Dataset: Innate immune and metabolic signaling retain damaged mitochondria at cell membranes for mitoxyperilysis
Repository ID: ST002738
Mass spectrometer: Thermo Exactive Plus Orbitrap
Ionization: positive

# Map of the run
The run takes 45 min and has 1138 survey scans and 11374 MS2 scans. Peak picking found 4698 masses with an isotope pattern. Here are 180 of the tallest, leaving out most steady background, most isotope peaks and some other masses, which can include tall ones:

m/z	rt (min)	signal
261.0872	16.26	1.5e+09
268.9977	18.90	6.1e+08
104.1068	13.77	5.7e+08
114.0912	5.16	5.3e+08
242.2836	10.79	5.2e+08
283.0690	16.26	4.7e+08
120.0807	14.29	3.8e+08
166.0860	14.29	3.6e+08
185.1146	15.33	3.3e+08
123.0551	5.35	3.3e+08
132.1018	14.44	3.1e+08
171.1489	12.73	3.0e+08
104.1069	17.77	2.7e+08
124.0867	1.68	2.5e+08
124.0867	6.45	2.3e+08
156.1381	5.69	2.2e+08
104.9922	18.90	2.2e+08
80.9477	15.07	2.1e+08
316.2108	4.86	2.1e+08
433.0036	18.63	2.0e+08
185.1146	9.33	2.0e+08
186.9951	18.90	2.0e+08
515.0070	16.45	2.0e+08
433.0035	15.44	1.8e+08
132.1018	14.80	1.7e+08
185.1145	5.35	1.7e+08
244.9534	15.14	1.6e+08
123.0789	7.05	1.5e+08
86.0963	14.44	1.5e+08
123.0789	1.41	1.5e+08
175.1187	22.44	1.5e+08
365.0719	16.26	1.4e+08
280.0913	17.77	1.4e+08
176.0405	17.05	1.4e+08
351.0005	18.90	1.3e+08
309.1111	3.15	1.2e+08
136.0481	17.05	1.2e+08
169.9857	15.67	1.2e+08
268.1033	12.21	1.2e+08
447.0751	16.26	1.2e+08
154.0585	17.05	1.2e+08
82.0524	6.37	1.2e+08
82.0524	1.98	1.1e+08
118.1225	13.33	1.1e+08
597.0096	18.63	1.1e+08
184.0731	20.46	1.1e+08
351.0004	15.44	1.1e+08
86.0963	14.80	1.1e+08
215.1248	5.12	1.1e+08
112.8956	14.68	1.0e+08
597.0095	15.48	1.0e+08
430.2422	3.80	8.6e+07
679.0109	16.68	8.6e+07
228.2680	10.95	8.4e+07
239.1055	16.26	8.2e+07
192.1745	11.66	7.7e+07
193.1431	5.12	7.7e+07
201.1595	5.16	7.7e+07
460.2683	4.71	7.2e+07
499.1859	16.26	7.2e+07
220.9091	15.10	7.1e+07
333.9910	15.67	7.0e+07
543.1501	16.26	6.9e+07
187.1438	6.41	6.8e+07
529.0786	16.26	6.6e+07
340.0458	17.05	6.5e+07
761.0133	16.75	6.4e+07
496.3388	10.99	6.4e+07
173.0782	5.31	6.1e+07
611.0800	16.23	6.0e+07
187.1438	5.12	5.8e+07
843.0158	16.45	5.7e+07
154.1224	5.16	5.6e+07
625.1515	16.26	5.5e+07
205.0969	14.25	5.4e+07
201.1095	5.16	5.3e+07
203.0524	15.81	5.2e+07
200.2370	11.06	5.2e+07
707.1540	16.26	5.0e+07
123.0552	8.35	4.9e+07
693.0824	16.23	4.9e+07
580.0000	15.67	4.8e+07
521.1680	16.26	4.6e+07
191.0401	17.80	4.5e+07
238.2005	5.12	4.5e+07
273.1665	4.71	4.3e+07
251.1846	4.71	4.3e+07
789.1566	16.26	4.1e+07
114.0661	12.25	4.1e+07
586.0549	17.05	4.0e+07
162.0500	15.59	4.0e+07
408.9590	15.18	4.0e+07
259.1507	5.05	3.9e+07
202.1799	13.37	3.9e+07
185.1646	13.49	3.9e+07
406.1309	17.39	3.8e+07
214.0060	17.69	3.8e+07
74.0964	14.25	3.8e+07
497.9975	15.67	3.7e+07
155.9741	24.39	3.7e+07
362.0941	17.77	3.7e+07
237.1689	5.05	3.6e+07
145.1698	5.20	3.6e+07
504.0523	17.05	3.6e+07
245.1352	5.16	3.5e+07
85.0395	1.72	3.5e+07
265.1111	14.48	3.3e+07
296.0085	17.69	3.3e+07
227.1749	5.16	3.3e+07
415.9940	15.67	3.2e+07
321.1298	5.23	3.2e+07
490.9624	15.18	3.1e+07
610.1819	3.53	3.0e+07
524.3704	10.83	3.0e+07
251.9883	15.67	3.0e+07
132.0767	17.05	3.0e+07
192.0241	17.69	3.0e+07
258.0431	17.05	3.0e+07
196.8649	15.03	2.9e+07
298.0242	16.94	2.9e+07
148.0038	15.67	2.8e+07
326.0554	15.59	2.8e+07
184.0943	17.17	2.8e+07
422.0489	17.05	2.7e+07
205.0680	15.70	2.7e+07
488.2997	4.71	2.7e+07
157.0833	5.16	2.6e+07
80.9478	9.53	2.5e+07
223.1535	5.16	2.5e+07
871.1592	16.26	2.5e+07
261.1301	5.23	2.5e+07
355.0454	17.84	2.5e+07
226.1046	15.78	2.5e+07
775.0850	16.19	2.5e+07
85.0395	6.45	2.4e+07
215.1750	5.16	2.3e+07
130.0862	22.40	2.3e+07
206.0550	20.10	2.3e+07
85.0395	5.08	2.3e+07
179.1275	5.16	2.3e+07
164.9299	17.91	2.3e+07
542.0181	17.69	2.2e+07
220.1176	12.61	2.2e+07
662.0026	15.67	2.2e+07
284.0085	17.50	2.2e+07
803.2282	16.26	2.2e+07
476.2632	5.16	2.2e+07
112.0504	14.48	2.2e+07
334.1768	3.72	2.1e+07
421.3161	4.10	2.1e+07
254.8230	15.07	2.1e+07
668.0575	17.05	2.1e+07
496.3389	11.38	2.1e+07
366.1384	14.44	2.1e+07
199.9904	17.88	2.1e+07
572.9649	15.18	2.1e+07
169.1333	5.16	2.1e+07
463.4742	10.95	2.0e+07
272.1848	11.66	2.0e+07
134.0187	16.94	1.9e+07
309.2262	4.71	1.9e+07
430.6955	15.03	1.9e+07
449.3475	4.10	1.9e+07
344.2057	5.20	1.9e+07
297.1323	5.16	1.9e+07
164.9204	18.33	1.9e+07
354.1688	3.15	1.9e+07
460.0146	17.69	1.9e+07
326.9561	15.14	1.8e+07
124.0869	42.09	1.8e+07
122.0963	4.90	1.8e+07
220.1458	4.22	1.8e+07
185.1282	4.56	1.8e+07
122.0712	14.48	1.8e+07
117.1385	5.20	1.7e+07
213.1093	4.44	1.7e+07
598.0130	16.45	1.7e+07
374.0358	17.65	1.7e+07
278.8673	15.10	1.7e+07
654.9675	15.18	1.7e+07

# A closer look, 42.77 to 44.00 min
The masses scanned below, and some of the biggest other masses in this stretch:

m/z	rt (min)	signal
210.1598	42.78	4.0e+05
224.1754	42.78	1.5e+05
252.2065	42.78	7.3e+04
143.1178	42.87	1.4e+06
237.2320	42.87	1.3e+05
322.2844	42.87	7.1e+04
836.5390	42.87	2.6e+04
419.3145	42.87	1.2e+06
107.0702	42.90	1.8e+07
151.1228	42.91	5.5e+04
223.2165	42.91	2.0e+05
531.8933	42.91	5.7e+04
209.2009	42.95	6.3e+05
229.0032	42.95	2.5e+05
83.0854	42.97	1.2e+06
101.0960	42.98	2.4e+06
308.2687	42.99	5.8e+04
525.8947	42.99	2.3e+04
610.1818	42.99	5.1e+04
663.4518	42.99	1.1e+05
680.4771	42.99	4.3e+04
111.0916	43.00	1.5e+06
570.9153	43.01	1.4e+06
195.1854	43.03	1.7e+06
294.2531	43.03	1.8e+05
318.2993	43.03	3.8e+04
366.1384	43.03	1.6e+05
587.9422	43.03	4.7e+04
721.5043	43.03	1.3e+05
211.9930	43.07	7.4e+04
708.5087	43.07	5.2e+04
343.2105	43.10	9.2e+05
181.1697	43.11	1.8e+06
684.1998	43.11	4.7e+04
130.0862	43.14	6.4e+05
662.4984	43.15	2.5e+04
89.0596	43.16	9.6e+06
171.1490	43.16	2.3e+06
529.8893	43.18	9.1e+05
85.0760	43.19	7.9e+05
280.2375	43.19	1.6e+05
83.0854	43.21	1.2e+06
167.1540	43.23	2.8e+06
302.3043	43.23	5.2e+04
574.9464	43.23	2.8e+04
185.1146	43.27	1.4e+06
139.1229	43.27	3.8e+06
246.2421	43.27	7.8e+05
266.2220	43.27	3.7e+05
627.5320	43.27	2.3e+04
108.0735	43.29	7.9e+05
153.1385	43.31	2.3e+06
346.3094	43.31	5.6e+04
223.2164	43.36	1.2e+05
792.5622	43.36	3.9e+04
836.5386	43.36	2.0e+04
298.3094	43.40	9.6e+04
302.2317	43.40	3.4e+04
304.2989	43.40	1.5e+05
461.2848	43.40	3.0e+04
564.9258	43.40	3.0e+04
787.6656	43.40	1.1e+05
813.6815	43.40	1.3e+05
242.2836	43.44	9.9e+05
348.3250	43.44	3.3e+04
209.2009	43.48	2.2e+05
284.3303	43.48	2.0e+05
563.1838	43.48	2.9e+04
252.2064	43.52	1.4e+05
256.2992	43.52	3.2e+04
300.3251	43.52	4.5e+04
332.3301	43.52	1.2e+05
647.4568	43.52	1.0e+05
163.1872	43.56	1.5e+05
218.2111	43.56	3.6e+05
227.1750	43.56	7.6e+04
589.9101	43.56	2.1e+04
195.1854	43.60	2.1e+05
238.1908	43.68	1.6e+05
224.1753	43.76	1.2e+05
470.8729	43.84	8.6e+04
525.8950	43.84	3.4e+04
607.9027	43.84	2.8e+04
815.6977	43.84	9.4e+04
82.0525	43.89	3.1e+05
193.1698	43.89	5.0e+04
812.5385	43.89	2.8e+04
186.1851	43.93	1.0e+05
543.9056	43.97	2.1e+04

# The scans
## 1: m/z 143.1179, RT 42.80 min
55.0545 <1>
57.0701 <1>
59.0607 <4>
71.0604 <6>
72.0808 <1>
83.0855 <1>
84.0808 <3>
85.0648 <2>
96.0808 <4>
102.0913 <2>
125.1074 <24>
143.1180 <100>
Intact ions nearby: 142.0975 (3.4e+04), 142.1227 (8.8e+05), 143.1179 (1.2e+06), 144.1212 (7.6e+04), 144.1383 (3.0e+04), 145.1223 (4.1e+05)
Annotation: The ion is C7H15N2O+.
Peak formulas, by exact mass: 143.1180: precursor; 125.1074: C7H13N2+ (loss of H2O); 102.0913: C5H12NO+ (loss of C2H3N); 96.0808: C6H10N+ (loss of CH5NO); 85.0648: C5H9O+ (loss of C2H6N2); 84.0808: C5H10N+ (loss of C2H5NO); 83.0855: C6H11+ (loss of CH4N2O); 72.0808: C4H10N+ (loss of C3H5NO); 71.0604: C3H7N2+ (loss of C4H8O); 59.0607: C2H7N2+ (loss of C5H8O); 57.0701: C4H9+ (loss of C3H6N2O); 55.0545: C4H7+ (loss of C3H8N2O)

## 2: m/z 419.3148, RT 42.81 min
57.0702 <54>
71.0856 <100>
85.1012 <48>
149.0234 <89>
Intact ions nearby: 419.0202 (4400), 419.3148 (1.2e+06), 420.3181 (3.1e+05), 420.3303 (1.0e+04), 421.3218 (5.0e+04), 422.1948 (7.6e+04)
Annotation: The ion is best explained as C26H43O4+.
Peak formulas, by exact mass: 149.0234: C8H5O3+; 85.1012: C6H13+; 71.0856: C5H11+; 57.0702: C4H9+

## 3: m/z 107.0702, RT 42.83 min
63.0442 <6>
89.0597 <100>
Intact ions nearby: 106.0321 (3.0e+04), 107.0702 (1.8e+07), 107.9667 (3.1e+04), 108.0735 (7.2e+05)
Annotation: C4H11O3+; most likely C4H10O3 as [M+H]+. No structure assigned.
Chance of each structure for C4H10O3 [M+H]+: Diethylene glycol, OCCOCCO: 46%; 1,2,4-Butanetriol, OCCC(O)CO: 17%; 3-methoxypropane-1,2-diol, COCC(O)CO: 8%; other: 29%
Peak formulas, by exact mass: 89.0597: C4H9O2+ (loss of H2O); 63.0442: C2H7O2+ (loss of C2H4O)

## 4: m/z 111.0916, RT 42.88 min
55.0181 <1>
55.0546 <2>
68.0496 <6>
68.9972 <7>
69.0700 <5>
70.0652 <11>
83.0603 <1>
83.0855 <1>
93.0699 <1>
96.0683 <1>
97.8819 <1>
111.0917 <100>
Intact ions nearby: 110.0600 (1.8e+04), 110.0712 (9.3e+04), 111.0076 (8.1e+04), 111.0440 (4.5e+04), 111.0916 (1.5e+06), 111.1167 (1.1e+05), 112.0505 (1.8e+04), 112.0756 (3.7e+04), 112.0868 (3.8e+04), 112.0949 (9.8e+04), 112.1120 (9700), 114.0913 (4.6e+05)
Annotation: The ion is C6H11N2+.
Peak formulas, by exact mass: 111.0917: precursor; 83.0603: C4H7N2+ (loss of C2H4); 70.0652: C4H8N+ (loss of C2H3N); 69.0700: C5H9+ (loss of CH2N2); 68.0496: C4H6N+ (loss of C2H5N); 55.0546: C4H7+ (loss of C2H4N2)

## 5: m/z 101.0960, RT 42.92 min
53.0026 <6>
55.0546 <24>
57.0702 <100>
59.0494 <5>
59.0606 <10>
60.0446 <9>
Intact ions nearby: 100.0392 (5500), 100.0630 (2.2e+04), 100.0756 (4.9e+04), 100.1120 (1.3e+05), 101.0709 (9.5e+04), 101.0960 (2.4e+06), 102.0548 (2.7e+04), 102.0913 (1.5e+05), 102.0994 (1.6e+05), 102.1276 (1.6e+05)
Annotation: C6H13O+; most likely C6H12O as [M+H]+. No structure assigned. Likely class: Organooxygen compounds.
Chance of each structure: n-Butyl vinyl ether, C=COCCCC as [M+H]+: 16%; 2-Butoxyethanol, CCCCOCCO as [M+H-H2O]+: 4%; 1-ethenoxy-2-methylpropane, C=COCC(C)C as [M+H]+: 4%; 3-methylpentanal, CCC(C)CC=O as [M+H]+: 3%; 3,3-Dimethylbutyraldehyde, CC(C)(C)CC=O as [M+H]+: 3%; other: 70%
Peak formulas, by exact mass: 59.0494: C3H7O+ (loss of C3H6); 57.0702: C4H9+ (loss of C2H4O); 55.0546: C4H7+ (loss of C2H6O)

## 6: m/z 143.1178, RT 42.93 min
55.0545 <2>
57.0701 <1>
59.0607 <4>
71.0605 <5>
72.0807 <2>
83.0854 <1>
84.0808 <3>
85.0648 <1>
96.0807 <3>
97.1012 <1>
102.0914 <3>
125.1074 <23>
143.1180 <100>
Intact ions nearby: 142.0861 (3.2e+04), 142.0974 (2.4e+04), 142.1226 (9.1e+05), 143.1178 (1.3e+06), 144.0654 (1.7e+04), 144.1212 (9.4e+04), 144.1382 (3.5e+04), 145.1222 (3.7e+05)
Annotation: The ion is C7H15N2O+.
Peak formulas, by exact mass: 143.1180: precursor; 125.1074: C7H13N2+ (loss of H2O); 102.0914: C5H12NO+ (loss of C2H3N); 96.0807: C6H10N+ (loss of CH5NO); 85.0648: C5H9O+ (loss of C2H6N2); 84.0808: C5H10N+ (loss of C2H5NO); 83.0854: C6H11+ (loss of CH4N2O); 72.0807: C4H10N+ (loss of C3H5NO); 71.0605: C3H7N2+ (loss of C4H8O); 59.0607: C2H7N2+ (loss of C5H8O); 57.0701: C4H9+ (loss of C3H6N2O); 55.0545: C4H7+ (loss of C3H8N2O)

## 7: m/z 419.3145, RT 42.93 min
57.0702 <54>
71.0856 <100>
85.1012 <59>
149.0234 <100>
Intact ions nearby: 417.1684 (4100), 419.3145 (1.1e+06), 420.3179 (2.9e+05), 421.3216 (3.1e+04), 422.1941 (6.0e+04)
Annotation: Level 4: C26H43O4+.
Peak formulas, by exact mass: 149.0234: C8H5O3+; 85.1012: C6H13+; 71.0856: C5H11+; 57.0702: C4H9+

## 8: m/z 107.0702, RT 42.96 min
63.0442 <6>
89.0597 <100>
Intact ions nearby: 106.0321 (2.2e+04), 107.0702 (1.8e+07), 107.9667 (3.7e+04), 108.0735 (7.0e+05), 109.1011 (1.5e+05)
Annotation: The ion is C4H11O3+.
Chance of each structure for C4H10O3 [M+H]+: Diethylene glycol, OCCOCCO: 11%; 1,2,4-Butanetriol, OCCC(O)CO: 8%; 3-methoxypropane-1,2-diol, COCC(O)CO: 3%; other: 78%
Peak formulas, by exact mass: 89.0597: C4H9O2+ (loss of H2O); 63.0442: C2H7O2+ (loss of C2H4O)

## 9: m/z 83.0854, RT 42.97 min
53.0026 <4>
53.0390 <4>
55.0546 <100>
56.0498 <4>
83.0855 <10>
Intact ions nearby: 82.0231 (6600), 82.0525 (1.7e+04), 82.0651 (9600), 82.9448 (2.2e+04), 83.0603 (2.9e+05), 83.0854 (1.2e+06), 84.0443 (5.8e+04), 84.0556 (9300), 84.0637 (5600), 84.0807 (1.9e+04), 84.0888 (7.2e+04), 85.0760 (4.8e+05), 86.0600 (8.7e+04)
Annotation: The ion is C6H11+.
Peak formulas, by exact mass: 83.0855: precursor; 55.0546: C4H7+ (loss of C2H4); 53.0390: C4H5+ (loss of C2H6)

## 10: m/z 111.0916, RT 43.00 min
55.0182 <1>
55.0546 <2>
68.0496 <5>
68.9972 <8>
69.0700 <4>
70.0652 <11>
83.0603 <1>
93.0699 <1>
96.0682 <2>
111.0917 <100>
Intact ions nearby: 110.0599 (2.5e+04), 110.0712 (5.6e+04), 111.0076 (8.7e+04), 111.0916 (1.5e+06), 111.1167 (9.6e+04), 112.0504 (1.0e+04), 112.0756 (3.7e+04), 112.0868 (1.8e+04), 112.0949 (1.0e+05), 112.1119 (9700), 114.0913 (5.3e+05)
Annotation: The ion is C6H11N2+.
Peak formulas, by exact mass: 111.0917: precursor; 83.0603: C4H7N2+ (loss of C2H4); 70.0652: C4H8N+ (loss of C2H3N); 69.0700: C5H9+ (loss of CH2N2); 68.0496: C4H6N+ (loss of C2H5N); 55.0546: C4H7+ (loss of C2H4N2)

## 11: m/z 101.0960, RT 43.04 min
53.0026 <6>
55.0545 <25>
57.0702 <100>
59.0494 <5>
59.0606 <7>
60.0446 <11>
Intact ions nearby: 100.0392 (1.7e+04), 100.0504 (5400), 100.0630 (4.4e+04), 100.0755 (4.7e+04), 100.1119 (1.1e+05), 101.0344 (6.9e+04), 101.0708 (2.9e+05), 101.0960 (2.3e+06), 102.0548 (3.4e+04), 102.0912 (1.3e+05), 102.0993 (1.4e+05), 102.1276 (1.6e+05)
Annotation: C6H13O+; most likely C6H12O as [M+H]+. No structure assigned. Likely class: Organooxygen compounds.
Chance of each structure: n-Butyl vinyl ether, C=COCCCC as [M+H]+: 16%; 2-Butoxyethanol, CCCCOCCO as [M+H-H2O]+: 4%; 1-ethenoxy-2-methylpropane, C=COCC(C)C as [M+H]+: 4%; 3-methylpentanal, CCC(C)CC=O as [M+H]+: 3%; 3,3-Dimethylbutyraldehyde, CC(C)(C)CC=O as [M+H]+: 3%; other: 70%
Peak formulas, by exact mass: 59.0494: C3H7O+ (loss of C3H6); 57.0702: C4H9+ (loss of C2H4O); 55.0545: C4H7+ (loss of C2H6O)

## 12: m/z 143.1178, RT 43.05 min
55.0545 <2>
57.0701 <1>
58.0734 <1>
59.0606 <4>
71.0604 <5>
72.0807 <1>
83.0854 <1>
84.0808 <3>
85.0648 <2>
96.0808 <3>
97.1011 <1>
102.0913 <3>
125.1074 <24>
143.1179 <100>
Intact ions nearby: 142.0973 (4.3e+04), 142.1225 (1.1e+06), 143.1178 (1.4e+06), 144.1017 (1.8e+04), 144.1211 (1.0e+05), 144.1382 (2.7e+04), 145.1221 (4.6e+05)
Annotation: The ion is C7H15N2O+.
Peak formulas, by exact mass: 143.1179: precursor; 125.1074: C7H13N2+ (loss of H2O); 102.0913: C5H12NO+ (loss of C2H3N); 96.0808: C6H10N+ (loss of CH5NO); 85.0648: C5H9O+ (loss of C2H6N2); 84.0808: C5H10N+ (loss of C2H5NO); 83.0854: C6H11+ (loss of CH4N2O); 72.0807: C4H10N+ (loss of C3H5NO); 71.0604: C3H7N2+ (loss of C4H8O); 59.0606: C2H7N2+ (loss of C5H8O); 57.0701: C4H9+ (loss of C3H6N2O); 55.0545: C4H7+ (loss of C3H8N2O)

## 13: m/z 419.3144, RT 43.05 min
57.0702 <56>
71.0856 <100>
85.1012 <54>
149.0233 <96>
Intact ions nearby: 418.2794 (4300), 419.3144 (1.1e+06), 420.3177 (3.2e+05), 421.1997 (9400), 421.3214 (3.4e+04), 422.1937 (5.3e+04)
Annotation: Level 4: C26H43O4+.
Peak formulas, by exact mass: 149.0233: C8H5O3+; 85.1012: C6H13+; 71.0856: C5H11+; 57.0702: C4H9+

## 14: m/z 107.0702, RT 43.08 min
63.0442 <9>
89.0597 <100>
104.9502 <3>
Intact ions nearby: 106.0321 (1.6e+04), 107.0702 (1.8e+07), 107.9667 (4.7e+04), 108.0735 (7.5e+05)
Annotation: The ion is C4H11O3+.
Chance of each structure for C4H10O3 [M+H]+: Diethylene glycol, OCCOCCO: 11%; 1,2,4-Butanetriol, OCCC(O)CO: 6%; other: 83%
Peak formulas, by exact mass: 89.0597: C4H9O2+ (loss of H2O); 63.0442: C2H7O2+ (loss of C2H4O)

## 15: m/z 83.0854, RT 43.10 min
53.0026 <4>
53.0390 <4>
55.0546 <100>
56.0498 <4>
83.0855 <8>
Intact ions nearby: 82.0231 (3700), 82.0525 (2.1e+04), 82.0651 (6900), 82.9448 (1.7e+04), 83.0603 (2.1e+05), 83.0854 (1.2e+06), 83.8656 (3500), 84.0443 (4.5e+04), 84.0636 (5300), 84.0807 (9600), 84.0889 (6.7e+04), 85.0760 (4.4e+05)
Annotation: The ion is C6H11+.
Peak formulas, by exact mass: 83.0855: precursor; 55.0546: C4H7+ (loss of C2H4)

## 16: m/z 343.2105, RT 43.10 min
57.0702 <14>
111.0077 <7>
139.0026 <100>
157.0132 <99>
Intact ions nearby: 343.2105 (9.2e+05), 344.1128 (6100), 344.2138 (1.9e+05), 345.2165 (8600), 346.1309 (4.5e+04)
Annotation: Tentatively tributyl (Z)-prop-1-ene-1,2,3-tricarboxylate, CCCCOC(=O)C=C(CC(=O)OCCCC)C(=O)OCCCC or a related isomer (C18H30O6, [M+H]+). Likely class: Carboxylic acids and derivatives.
Peak formulas, by exact mass: 157.0132: C6H5O5+ (loss of C12H26O); 111.0077: C5H3O3+; 57.0702: C4H9+

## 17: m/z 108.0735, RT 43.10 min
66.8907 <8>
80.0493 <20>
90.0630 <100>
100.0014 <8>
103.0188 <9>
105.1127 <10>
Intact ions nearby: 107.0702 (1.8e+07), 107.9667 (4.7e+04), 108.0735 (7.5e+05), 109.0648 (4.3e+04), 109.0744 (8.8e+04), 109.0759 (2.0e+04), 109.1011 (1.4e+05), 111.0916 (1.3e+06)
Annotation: Tentative composition C4H11O3+. What was isolated is the M+1 isotope of that ion.

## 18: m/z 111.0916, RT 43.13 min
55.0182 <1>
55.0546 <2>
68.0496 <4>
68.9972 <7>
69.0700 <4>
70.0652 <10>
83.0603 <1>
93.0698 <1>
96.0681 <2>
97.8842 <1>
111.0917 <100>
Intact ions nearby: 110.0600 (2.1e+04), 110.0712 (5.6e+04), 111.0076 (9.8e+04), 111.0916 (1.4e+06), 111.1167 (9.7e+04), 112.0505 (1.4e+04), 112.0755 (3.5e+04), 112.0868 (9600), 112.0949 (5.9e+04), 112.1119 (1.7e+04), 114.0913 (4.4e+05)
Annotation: The ion is C6H11N2+.
Peak formulas, by exact mass: 111.0917: precursor; 83.0603: C4H7N2+ (loss of C2H4); 70.0652: C4H8N+ (loss of C2H3N); 69.0700: C5H9+ (loss of CH2N2); 68.0496: C4H6N+ (loss of C2H5N); 55.0546: C4H7+ (loss of C2H4N2)

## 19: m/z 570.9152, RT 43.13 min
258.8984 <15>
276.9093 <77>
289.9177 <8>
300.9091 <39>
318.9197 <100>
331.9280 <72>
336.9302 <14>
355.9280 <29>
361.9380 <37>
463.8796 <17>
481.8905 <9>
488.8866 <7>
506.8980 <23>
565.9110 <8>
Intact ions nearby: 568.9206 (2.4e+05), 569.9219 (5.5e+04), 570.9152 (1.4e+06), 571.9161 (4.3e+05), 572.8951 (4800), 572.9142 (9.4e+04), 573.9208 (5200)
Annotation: Likely inorganic or metal-containing ion.

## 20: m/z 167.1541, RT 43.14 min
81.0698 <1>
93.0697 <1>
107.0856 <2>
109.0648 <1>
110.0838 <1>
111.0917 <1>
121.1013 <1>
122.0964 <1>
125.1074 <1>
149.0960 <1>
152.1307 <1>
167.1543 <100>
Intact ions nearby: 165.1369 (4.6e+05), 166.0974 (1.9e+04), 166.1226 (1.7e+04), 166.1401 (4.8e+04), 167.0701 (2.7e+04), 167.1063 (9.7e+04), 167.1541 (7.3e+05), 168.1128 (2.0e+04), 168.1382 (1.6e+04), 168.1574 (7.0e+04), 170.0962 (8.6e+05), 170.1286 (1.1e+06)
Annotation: The ion is C10H19N2+.
Peak formulas, by exact mass: 167.1543: precursor; 125.1074: C7H13N2+ (loss of C3H6); 122.0964: C8H12N+ (loss of C2H7N); 121.1013: C9H13+ (loss of CH6N2); 111.0917: C6H11N2+ (loss of C4H8); 107.0856: C8H11+ (loss of C2H8N2); 93.0697: C7H9+ (loss of C3H10N2); 81.0698: C6H9+ (loss of C4H10N2)

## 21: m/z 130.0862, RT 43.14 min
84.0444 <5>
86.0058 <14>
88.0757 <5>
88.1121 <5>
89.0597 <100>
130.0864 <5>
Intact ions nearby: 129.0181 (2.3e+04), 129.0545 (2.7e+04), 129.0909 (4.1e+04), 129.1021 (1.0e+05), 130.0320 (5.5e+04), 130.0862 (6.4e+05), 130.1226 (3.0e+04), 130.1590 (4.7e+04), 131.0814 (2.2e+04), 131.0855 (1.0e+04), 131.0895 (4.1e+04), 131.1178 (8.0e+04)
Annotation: The ion is C6H12NO2+.
Peak formulas, by exact mass: 130.0864: precursor; 89.0597: C4H9O2+ (loss of C2H3N); 88.0757: C4H10NO+ (loss of C2H2O); 84.0444: C4H6NO+ (loss of C2H6O)

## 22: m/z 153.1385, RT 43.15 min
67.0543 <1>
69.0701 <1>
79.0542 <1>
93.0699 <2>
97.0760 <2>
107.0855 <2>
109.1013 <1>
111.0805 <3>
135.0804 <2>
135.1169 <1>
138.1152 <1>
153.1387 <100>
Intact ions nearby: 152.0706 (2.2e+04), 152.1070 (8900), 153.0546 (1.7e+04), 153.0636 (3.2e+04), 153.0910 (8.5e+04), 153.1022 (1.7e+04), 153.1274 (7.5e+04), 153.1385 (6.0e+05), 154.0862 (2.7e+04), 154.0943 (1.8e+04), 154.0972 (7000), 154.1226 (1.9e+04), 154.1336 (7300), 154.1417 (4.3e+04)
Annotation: Tentative composition C9H17N2+. A better scan would help confirm this.
Peak formulas, by exact mass: 153.1387: precursor; 109.1013: C8H13+ (loss of CH4N2); 107.0855: C8H11+ (loss of CH6N2); 97.0760: C5H9N2+ (loss of C4H8); 93.0699: C7H9+ (loss of C2H8N2); 79.0542: C6H7+ (loss of C3H10N2); 69.0701: C5H9+ (loss of C4H8N2); 67.0543: C5H7+ (loss of C4H10N2)

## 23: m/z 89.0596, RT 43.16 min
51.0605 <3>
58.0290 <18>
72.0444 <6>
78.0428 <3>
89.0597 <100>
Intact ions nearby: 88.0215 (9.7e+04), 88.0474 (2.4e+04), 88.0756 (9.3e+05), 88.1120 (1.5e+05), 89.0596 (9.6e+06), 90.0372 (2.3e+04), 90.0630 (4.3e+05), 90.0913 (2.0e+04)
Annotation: Tentative composition C4H9O2+.

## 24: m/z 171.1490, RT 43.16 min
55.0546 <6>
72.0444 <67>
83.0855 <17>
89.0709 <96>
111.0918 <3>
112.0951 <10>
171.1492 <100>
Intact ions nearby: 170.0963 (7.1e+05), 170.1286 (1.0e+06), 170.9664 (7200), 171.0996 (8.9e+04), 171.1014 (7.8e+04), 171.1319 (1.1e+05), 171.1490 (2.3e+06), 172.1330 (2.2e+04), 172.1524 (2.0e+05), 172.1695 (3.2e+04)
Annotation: C9H19N2O+; most likely C9H18N2O as [M+H]+. No structure assigned.
Chance of each structure for C9H18N2O [M+H]+: 3-Cyclohexyl-1,1-dimethylurea, CN(C)C(=O)NC1CCCCC1: 28%; other: 72%
Peak formulas, by exact mass: 171.1492: precursor; 89.0709: C3H9N2O+ (loss of C6H10); 83.0855: C6H11+ (loss of C3H8N2O); 72.0444: C3H6NO+ (loss of C6H13N); 55.0546: C4H7+ (loss of C5H12N2O)

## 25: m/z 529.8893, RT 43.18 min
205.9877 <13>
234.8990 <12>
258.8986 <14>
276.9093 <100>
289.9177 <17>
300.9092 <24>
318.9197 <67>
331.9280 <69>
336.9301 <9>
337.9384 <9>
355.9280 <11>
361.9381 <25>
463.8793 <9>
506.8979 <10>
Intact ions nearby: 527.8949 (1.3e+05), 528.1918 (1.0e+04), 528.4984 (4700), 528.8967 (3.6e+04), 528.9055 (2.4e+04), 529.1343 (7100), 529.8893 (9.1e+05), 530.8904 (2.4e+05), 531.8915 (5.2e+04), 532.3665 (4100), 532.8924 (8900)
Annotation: Likely inorganic or metal-containing ion.

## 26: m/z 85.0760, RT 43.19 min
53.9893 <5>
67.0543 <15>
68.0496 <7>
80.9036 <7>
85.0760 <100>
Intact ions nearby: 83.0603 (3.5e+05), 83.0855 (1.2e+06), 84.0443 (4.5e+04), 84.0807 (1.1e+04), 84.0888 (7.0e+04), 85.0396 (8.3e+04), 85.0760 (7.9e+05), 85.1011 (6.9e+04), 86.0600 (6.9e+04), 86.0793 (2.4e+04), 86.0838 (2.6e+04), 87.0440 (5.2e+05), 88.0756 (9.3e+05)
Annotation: The ion is C4H9N2+. A better scan would help confirm this.

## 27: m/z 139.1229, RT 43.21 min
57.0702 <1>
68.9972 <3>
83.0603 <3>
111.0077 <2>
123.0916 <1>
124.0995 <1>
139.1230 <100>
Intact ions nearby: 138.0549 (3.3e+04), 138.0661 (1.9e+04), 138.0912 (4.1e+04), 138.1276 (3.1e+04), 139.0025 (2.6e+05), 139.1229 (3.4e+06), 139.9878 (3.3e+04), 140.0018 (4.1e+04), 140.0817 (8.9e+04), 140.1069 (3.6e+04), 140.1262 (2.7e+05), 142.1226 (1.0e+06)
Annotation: Tentative composition C8H15N2+.
Chance of each structure: 5-tert-butyl-2-methyl-1H-imidazole, Cc1ncc(C(C)(C)C)[nH]1 as [M+H]+: 7%; C4mim, CCCCn1cc[n+](C)c1 as [M]+: 3%; other: 90%
Peak formulas, by exact mass: 139.1230: precursor; 123.0916: C7H11N2+ (loss of CH4); 83.0603: C4H7N2+ (loss of C4H8); 57.0702: C4H9+ (loss of C4H6N2)

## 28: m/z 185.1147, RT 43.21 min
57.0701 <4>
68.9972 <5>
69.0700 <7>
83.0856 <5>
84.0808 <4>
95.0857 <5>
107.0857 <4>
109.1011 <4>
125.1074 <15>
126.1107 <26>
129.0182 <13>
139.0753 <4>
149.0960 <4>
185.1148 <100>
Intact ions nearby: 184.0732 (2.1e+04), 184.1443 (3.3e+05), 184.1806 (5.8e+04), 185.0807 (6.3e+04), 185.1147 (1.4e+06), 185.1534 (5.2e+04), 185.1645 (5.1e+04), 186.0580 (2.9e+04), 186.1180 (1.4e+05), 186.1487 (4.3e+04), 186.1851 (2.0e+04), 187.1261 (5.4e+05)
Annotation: Fragments with one fitting formula: 125.1074 C7H13N2+, 57.0701 C4H9+.

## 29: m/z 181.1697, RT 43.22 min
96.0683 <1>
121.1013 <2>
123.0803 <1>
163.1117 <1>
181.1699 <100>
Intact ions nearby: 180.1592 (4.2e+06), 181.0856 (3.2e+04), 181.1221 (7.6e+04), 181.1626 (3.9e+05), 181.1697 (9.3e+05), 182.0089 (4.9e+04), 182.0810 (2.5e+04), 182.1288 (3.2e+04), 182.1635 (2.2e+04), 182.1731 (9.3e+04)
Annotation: The ion is C11H21N2+. A better scan would help confirm this.
Chance of each structure for C11H20N2 [M+H]+: CC12CN3CCN(C1)CC(C)(C3)C2 (in silico): 7%; 2-(2-azatricyclo[3.3.1.13,7]decan-2-yl)ethanamine, NCCN1C2CC3CC(C2)CC1C3: 3%; other: 90%
Peak formulas, by exact mass: 181.1699: precursor; 121.1013: C9H13+ (loss of C2H8N2)

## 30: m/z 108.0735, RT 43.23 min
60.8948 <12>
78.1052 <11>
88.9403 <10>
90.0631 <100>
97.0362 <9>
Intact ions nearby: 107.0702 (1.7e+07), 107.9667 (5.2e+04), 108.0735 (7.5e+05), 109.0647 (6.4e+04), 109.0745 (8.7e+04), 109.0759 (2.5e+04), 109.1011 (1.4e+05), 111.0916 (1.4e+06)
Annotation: Tentative composition C4H11O3+. What was isolated is the M+1 isotope of that ion.

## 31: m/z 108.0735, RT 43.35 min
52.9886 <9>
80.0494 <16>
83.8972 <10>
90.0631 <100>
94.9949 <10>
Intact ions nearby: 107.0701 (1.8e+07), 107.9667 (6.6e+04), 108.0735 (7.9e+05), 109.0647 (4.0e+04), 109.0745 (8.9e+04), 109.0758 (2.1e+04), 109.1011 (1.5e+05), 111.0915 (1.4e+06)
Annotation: Tentative composition C4H11O3+. What was isolated is the M+1 isotope of that ion.

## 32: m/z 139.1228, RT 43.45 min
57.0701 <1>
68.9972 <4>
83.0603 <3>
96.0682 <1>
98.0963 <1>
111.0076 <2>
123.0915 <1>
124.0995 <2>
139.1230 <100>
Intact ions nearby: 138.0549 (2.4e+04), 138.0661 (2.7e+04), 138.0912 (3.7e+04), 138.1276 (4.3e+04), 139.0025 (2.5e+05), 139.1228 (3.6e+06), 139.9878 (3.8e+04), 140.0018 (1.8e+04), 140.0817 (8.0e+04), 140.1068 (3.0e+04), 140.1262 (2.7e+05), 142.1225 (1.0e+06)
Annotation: Tentative composition C8H15N2+.
Chance of each structure: 5-tert-butyl-2-methyl-1H-imidazole, Cc1ncc(C(C)(C)C)[nH]1 as [M+H]+: 7%; C4mim, CCCCn1cc[n+](C)c1 as [M]+: 3%; other: 90%
Peak formulas, by exact mass: 139.1230: precursor; 123.0915: C7H11N2+ (loss of CH4); 98.0963: C6H12N+ (loss of C2H3N); 83.0603: C4H7N2+ (loss of C4H8); 57.0701: C4H9+ (loss of C4H6N2)

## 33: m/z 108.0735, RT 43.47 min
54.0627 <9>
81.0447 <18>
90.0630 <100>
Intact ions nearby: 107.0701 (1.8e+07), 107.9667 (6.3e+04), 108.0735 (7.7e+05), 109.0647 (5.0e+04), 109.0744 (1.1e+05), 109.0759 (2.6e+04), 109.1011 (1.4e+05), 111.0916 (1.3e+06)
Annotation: Tentative composition C4H11O3+. What was isolated is the M+1 isotope of that ion.

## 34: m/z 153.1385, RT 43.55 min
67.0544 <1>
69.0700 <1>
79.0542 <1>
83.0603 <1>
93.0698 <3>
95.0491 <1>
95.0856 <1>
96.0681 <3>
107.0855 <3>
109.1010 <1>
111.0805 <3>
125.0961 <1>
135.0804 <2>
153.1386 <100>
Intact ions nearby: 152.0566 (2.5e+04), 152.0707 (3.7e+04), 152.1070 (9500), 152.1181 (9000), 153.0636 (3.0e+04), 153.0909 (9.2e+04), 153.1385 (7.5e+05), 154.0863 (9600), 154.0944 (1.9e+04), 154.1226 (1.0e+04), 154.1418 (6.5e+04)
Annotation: Tentative composition C9H17N2+.
Peak formulas, by exact mass: 153.1386: precursor; 109.1010: C8H13+ (loss of CH4N2); 107.0855: C8H11+ (loss of CH6N2); 95.0856: C7H11+ (loss of C2H6N2); 93.0698: C7H9+ (loss of C2H8N2); 83.0603: C4H7N2+ (loss of C5H10); 79.0542: C6H7+ (loss of C3H10N2); 69.0700: C5H9+ (loss of C4H8N2); 67.0544: C5H7+ (loss of C4H10N2)

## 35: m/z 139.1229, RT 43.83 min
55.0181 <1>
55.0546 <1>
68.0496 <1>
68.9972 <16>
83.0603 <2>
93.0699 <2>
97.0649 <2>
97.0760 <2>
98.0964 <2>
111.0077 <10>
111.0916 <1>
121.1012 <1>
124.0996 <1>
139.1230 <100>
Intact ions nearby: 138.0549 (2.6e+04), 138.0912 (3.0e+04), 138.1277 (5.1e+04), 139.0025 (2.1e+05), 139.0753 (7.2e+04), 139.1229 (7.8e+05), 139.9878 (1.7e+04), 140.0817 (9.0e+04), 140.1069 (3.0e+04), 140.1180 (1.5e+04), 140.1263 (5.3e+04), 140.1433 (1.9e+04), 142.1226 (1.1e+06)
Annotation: Tentative composition C8H15N2+.

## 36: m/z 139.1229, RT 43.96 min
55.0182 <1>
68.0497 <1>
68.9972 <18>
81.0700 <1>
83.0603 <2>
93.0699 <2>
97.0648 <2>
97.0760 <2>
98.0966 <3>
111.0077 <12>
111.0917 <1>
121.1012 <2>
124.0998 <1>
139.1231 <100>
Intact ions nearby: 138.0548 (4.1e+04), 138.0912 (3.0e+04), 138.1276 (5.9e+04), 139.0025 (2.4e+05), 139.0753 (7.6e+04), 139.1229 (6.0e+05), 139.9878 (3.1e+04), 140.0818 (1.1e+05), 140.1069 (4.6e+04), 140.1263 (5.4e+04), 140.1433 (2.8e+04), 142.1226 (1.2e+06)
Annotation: Tentative composition C8H15N2+.

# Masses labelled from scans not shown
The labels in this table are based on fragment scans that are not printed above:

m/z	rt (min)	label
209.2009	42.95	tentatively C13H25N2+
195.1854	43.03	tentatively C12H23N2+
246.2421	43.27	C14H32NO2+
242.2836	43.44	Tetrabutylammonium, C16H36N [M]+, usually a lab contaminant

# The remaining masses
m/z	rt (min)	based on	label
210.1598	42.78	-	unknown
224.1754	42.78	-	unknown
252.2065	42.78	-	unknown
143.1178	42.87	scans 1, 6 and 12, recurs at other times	C7H15N2O+ (perhaps background, or a peak's tail)
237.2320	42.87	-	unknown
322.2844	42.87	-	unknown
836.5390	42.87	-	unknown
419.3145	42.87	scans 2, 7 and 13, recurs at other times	C26H43O4+ (perhaps background, or a peak's tail)
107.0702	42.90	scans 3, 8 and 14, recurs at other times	probably C4H10O3 [M+H]+ (perhaps background, or a peak's tail)
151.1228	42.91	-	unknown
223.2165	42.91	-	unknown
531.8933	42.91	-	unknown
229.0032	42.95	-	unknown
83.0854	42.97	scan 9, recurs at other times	C6H11+ (perhaps background, or a peak's tail)
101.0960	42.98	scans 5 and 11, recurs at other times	probably C6H12O [M+H]+ (perhaps background, or a peak's tail)
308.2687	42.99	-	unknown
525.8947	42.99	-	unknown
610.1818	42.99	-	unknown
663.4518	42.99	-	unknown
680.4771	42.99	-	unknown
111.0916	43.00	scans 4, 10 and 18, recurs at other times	C6H11N2+ (perhaps background, or a peak's tail)
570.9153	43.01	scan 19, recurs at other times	probably an inorganic or metal-containing ion (perhaps background, or a peak's tail)
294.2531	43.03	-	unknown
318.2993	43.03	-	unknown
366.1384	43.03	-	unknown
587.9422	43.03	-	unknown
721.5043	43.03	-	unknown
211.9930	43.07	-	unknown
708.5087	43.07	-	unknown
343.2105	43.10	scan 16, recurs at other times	tentatively tributyl (Z)-prop-1-ene-1,2,3-tricarboxylate or an isomer, C18H30O6 [M+H]+, usually a lab contaminant (perhaps background, or a peak's tail)
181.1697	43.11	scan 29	probably C11H21N2+
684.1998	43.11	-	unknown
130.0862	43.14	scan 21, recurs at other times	C6H12NO2+ (perhaps background, or a peak's tail)
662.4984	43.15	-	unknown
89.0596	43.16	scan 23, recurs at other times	tentatively C4H9O2+ (perhaps background, or a peak's tail)
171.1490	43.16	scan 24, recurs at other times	probably C9H18N2O [M+H]+ (perhaps background, or a peak's tail)
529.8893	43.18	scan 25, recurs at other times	probably an inorganic or metal-containing ion (perhaps background, or a peak's tail)
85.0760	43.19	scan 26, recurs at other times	probably C4H9N2+ (perhaps background, or a peak's tail)
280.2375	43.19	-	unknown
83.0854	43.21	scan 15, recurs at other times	C6H11+ (perhaps background, or a peak's tail)
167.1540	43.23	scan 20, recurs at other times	C10H19N2+ (perhaps background, or a peak's tail)
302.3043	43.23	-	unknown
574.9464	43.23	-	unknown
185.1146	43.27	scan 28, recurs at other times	unknown (perhaps background, or a peak's tail)
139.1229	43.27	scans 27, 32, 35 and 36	tentatively C8H15N2+
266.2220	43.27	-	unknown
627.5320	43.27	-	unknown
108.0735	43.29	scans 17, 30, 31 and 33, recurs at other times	perhaps an isotope peak of C4H11O3+ (perhaps background, or a peak's tail)
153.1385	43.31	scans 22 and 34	tentatively C9H17N2+
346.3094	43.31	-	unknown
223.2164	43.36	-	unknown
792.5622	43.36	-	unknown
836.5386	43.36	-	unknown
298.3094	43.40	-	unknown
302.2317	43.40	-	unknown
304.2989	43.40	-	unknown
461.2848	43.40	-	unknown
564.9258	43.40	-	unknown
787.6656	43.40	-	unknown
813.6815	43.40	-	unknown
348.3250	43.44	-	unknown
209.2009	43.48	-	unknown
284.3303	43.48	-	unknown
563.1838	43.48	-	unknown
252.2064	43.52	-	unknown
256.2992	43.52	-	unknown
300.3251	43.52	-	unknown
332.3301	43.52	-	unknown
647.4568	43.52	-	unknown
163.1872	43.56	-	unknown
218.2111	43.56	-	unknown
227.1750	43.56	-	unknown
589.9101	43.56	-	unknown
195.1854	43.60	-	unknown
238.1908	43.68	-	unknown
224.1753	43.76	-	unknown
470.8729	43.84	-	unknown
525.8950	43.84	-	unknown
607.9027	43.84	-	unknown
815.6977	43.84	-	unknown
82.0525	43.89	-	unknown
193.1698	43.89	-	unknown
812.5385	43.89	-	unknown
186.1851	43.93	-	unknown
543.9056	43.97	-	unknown